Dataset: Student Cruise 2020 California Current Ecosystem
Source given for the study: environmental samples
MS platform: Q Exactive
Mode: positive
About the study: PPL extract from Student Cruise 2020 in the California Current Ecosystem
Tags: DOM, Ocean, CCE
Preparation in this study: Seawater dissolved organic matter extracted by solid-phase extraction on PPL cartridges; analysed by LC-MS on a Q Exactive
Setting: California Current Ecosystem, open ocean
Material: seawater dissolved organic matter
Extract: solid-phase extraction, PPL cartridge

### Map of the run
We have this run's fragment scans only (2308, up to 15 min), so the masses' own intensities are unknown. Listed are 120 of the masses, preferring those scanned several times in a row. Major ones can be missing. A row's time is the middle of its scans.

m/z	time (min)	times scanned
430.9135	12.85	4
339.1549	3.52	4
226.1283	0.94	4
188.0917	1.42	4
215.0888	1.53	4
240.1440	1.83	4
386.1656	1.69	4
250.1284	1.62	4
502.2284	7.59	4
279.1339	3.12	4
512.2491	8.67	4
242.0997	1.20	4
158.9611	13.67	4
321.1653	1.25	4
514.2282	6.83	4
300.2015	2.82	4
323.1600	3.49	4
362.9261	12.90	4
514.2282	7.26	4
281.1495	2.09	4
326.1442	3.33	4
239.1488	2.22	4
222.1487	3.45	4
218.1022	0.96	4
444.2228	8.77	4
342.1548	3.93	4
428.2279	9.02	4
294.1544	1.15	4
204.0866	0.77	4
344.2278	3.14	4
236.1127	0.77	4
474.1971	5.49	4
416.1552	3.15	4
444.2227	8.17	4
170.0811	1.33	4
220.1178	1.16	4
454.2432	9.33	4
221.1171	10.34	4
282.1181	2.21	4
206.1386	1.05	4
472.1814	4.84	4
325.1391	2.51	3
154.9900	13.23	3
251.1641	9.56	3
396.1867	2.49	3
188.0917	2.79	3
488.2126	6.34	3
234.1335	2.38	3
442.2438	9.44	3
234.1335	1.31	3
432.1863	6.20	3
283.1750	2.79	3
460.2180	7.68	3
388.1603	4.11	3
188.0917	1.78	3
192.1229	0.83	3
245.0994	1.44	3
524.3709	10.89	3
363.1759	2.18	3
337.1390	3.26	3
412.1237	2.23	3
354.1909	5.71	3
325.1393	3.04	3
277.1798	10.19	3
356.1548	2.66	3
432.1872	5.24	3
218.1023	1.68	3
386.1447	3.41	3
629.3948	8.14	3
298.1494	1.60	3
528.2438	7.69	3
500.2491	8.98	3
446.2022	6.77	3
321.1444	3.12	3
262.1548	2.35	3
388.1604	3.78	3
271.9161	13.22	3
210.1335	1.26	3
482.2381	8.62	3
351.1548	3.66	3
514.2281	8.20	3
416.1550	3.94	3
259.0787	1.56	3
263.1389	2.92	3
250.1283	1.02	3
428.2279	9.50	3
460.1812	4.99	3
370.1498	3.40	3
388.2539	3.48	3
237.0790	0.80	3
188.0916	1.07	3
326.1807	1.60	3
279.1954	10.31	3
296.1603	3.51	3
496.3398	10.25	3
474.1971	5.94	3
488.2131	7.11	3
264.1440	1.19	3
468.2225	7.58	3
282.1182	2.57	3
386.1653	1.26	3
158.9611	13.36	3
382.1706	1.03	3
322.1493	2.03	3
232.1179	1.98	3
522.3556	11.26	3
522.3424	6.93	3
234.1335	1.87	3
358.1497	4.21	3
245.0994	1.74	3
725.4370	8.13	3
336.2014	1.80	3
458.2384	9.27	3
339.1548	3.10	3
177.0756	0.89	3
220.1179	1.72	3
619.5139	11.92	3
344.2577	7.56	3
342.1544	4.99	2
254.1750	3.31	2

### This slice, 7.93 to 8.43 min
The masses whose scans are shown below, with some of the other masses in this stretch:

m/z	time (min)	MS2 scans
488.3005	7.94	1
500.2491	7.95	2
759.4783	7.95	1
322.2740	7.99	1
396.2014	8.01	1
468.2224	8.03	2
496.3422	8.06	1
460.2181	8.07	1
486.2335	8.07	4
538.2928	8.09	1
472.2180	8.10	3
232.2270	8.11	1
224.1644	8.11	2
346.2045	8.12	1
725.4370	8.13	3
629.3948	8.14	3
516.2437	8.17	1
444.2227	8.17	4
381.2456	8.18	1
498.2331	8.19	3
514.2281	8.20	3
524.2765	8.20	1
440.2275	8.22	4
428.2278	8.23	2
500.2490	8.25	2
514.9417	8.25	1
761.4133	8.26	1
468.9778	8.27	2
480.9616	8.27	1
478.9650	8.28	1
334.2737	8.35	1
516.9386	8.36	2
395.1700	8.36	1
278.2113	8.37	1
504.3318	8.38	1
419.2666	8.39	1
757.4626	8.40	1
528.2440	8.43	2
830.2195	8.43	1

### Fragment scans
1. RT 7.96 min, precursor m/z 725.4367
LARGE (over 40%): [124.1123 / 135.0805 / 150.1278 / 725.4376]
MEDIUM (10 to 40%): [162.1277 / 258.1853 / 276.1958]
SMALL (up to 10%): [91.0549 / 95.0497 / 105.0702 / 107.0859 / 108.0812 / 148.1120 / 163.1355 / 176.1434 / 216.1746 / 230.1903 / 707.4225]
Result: Fragments with one fitting formula: 162.1277 C11H16N+, 150.1278 C10H16N+, 135.0805 C9H11O+, 124.1123 C8H14N+, 107.0859 C8H11+.

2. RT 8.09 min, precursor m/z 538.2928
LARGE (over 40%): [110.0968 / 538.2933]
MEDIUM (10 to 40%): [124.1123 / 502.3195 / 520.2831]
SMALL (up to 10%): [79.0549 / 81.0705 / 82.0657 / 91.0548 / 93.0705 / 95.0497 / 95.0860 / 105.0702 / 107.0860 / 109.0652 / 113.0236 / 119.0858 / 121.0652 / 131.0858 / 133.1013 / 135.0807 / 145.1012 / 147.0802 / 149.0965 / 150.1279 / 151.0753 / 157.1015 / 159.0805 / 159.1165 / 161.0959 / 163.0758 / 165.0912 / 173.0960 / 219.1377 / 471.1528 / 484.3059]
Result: Neutral losses: H2O to 520.2831. Fragments with one fitting formula: 124.1123 C8H14N+, 110.0968 C7H12N+, 107.0860 C8H11+, 93.0705 C7H9+, 81.0705 C6H9+.

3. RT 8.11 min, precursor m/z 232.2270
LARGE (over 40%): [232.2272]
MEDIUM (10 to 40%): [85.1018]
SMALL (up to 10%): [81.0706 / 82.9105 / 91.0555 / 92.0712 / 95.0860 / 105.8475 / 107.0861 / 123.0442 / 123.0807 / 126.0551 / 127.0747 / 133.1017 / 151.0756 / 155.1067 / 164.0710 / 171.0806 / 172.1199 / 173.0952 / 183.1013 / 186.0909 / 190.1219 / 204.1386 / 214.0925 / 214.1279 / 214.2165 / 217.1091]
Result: Neutral losses: H2O to 214.2165. Best ion formula, uncertain: C13H30NO2+. This scan alone may not settle the call.

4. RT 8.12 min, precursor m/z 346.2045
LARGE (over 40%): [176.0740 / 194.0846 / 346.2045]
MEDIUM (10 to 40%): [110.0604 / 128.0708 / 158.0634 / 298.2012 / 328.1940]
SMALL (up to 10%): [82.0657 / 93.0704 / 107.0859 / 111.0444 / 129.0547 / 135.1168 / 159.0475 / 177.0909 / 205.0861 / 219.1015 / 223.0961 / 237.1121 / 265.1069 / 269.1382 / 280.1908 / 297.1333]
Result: Neutral losses: H2O to 328.1940, CH4S to 298.2012. Fragments: 194.0846 C7H16NO3S+, 176.0740 C7H14NO2S+. Best ion formula, uncertain: C17H32NO4S+.

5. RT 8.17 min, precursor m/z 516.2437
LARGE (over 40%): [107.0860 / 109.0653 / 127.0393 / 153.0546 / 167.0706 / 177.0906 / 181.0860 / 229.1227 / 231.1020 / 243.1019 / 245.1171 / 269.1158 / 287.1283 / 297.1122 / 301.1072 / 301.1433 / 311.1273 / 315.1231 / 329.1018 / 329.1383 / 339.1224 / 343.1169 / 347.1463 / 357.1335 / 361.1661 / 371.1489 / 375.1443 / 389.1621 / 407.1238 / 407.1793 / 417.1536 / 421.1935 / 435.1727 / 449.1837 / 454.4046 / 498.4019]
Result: Best ion formula, uncertain: C24H38NO11+. This ion alone may not settle the call.

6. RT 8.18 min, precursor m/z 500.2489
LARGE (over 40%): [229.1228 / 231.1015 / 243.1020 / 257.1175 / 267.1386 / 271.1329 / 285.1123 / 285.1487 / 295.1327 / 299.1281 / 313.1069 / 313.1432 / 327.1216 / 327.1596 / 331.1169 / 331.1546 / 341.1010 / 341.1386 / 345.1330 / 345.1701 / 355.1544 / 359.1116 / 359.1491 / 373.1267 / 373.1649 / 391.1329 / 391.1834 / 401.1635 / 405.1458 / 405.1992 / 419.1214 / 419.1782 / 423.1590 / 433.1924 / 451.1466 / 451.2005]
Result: Assigned product ions: 373.1649 C21H25O6+, 355.1544 C21H23O5+. Best ion formula, uncertain: C24H38NO10+. Much of the strong signal is not assigned to this ion.

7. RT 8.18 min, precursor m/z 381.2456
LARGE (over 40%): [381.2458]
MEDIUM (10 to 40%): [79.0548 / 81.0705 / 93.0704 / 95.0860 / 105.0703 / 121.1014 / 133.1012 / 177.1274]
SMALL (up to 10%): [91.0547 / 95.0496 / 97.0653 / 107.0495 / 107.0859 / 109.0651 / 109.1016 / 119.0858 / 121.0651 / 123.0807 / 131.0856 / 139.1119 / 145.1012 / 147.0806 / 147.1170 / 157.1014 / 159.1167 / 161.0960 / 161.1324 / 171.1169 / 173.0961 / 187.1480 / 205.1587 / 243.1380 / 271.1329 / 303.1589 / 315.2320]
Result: Fragments with one fitting formula: 121.1014 C9H13+, 105.0703 C8H9+, 95.0860 C7H11+, 93.0704 C7H9+, 81.0705 C6H9+.

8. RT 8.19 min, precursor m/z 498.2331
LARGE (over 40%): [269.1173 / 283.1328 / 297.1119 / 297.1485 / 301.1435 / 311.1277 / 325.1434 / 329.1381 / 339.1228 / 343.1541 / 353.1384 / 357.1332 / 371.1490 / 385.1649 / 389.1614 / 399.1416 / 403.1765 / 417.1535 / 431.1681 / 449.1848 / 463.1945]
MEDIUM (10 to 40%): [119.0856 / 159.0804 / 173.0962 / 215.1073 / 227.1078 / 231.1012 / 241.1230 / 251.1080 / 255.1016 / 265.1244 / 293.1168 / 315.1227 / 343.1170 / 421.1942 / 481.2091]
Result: Neutral losses: NH3 to 481.2091. Fragments: 389.1614 C21H25O7+, 371.1490 C21H23O6+. Likely formula C24H32O10 ([M+NH4]+, ion C24H36NO10+).

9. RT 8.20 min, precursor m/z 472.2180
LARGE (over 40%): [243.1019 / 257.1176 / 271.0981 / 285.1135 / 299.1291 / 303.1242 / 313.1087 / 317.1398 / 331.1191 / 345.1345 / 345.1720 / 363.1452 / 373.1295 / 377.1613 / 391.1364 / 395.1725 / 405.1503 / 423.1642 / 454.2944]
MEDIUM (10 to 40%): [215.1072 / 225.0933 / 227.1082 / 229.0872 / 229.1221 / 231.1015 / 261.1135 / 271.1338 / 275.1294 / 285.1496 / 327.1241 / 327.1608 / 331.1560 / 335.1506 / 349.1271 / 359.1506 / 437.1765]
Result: Peaks explained: 377.1613 C20H25O7+, 363.1452 C19H23O7+, 345.1345 C19H21O6+. Likely formula C22H30O10 ([M+NH4]+, ion C22H34NO10+).

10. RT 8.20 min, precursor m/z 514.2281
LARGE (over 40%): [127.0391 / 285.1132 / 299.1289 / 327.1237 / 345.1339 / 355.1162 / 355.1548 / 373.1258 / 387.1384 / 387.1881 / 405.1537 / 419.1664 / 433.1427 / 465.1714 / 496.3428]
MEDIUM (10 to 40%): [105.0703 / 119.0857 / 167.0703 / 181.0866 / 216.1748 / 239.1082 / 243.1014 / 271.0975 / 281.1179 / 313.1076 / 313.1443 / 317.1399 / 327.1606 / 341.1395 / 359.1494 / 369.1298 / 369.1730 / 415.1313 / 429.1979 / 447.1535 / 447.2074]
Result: Best ion formula, uncertain: C24H36NO11+. This scan alone may not settle the call.

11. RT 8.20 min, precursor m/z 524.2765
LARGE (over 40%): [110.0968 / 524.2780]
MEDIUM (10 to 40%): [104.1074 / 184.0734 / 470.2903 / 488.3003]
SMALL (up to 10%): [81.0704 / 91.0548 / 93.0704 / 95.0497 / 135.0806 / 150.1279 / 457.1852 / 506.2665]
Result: Fragments with one fitting formula: 150.1279 C10H16N+, 135.0806 C9H11O+, 110.0968 C7H12N+, 104.1074 C5H14NO+, 93.0704 C7H9+.

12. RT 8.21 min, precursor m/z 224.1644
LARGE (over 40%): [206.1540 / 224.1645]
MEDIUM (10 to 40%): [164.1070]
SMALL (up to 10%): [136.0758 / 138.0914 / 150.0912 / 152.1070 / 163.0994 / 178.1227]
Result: Neutral losses: H2O to 206.1540. Peaks explained: 206.1540 C13H20NO+, 164.1070 C10H14NO+. Likely formula C13H21NO2 ([M+H]+, ion C13H22NO2+).

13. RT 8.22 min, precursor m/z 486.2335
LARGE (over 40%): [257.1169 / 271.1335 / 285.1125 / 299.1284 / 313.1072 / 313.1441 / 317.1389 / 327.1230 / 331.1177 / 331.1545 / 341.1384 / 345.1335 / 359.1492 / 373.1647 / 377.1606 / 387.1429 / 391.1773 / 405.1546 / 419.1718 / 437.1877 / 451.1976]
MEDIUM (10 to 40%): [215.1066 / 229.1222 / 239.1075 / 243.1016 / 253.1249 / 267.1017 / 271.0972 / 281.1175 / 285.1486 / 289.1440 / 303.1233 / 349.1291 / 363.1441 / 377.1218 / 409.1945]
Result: Neutral losses: H2O + NH3 to 451.1976. Assigned product ions: 391.1773 C21H27O7+, 359.1492 C20H23O6+. Ion formula C23H36NO10+; adduct and structure open.

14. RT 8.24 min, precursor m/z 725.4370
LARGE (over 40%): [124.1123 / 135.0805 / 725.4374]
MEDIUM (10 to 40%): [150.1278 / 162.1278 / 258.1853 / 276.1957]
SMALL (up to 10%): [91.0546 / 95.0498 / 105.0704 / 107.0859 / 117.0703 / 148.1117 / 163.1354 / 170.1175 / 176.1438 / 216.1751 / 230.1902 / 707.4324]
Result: Fragments with one fitting formula: 162.1278 C11H16N+, 150.1278 C10H16N+, 135.0805 C9H11O+, 124.1123 C8H14N+, 107.0859 C8H11+.

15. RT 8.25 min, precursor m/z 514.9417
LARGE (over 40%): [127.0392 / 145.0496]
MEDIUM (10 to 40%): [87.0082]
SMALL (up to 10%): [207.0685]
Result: Fragments with one fitting formula: 127.0392 C6H7O3+, 87.0082 C3H3O3+.

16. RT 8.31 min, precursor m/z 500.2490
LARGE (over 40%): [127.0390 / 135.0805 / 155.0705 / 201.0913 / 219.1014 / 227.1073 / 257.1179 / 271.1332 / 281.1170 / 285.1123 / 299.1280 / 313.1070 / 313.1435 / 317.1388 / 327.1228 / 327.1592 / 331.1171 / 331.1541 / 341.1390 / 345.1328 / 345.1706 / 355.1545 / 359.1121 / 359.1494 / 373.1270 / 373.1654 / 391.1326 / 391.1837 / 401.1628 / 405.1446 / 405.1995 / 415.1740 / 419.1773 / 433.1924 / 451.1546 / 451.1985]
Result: Fragments: 451.1985 C23H31O9+, 373.1654 C21H25O6+. Best ion formula, uncertain: C24H38NO10+.

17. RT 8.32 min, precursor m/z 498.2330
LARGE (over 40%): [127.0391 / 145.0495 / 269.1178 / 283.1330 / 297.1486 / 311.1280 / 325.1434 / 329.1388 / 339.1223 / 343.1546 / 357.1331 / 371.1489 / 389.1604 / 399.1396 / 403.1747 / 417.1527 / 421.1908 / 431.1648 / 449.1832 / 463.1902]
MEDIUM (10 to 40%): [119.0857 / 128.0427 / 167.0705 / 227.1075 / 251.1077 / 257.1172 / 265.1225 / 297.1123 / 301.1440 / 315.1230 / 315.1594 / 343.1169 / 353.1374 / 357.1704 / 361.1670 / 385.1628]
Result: Assigned ions: 449.1832 C23H29O9+, 389.1604 C21H25O7+, 127.0391 C6H7O3+. Likely formula C24H32O10 ([M+NH4]+, ion C24H36NO10+).

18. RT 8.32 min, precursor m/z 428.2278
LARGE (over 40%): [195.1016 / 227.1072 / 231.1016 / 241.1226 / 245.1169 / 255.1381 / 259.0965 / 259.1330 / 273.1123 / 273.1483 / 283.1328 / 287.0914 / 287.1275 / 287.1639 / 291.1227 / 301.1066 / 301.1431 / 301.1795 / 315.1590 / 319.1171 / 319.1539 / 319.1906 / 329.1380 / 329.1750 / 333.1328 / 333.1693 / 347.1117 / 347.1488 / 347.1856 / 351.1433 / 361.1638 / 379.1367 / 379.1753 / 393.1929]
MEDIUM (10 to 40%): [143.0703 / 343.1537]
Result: Neutral losses: H2O + NH3 to 393.1929. Assigned ions: 379.1753 C20H27O7+, 195.1016 C11H15O3+. Likely formula C21H30O8 ([M+NH4]+, ion C21H34NO8+).

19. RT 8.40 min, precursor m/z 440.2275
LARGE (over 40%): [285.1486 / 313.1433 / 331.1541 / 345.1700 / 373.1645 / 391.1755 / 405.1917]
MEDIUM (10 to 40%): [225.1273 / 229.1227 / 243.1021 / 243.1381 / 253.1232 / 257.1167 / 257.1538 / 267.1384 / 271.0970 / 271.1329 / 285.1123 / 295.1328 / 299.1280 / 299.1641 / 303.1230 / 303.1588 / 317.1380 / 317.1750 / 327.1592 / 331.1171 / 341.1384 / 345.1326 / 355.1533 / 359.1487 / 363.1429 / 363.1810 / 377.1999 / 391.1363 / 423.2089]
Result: Neutral losses: H2O + NH3 to 405.1917. Peaks explained: 405.1917 C22H29O7+, 391.1755 C21H27O7+, 345.1700 C20H25O5+, 331.1541 C19H23O5+. Likely formula C22H30O8 ([M+NH4]+, ion C22H34NO8+).

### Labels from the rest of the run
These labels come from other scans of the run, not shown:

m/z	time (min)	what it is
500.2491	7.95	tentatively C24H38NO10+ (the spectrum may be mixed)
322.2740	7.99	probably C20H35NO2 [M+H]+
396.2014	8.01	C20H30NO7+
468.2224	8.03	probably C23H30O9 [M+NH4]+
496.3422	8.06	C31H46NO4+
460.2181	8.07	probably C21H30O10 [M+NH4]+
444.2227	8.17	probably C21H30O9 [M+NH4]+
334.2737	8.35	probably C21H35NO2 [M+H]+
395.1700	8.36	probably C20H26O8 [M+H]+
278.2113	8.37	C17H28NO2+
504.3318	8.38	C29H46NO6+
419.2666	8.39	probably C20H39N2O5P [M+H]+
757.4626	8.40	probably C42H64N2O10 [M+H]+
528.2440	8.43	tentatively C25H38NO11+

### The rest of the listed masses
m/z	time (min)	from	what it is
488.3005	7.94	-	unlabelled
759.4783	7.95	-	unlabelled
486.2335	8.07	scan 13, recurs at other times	probably C23H36NO10+ (perhaps background, or a peak's tail)
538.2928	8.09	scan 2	unlabelled
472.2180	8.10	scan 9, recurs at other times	probably C22H30O10 [M+NH4]+ (perhaps background, or a peak's tail)
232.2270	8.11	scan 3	tentatively C13H30NO2+
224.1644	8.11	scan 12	probably C13H21NO2 [M+H]+
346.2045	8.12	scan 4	tentatively C17H32NO4S+
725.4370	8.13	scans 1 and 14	unlabelled
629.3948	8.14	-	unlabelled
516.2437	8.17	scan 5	tentatively C24H38NO11+
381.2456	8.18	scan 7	unlabelled
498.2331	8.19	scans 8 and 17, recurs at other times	probably C24H32O10 [M+NH4]+ (perhaps background, or a peak's tail)
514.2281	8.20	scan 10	tentatively C24H36NO11+
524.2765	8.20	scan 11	unlabelled
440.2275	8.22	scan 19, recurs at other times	probably C22H30O8 [M+NH4]+ (perhaps background, or a peak's tail)
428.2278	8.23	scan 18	probably C21H30O8 [M+NH4]+
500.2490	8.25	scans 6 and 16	tentatively C24H38NO10+ (the spectrum may be mixed)
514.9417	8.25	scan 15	unlabelled
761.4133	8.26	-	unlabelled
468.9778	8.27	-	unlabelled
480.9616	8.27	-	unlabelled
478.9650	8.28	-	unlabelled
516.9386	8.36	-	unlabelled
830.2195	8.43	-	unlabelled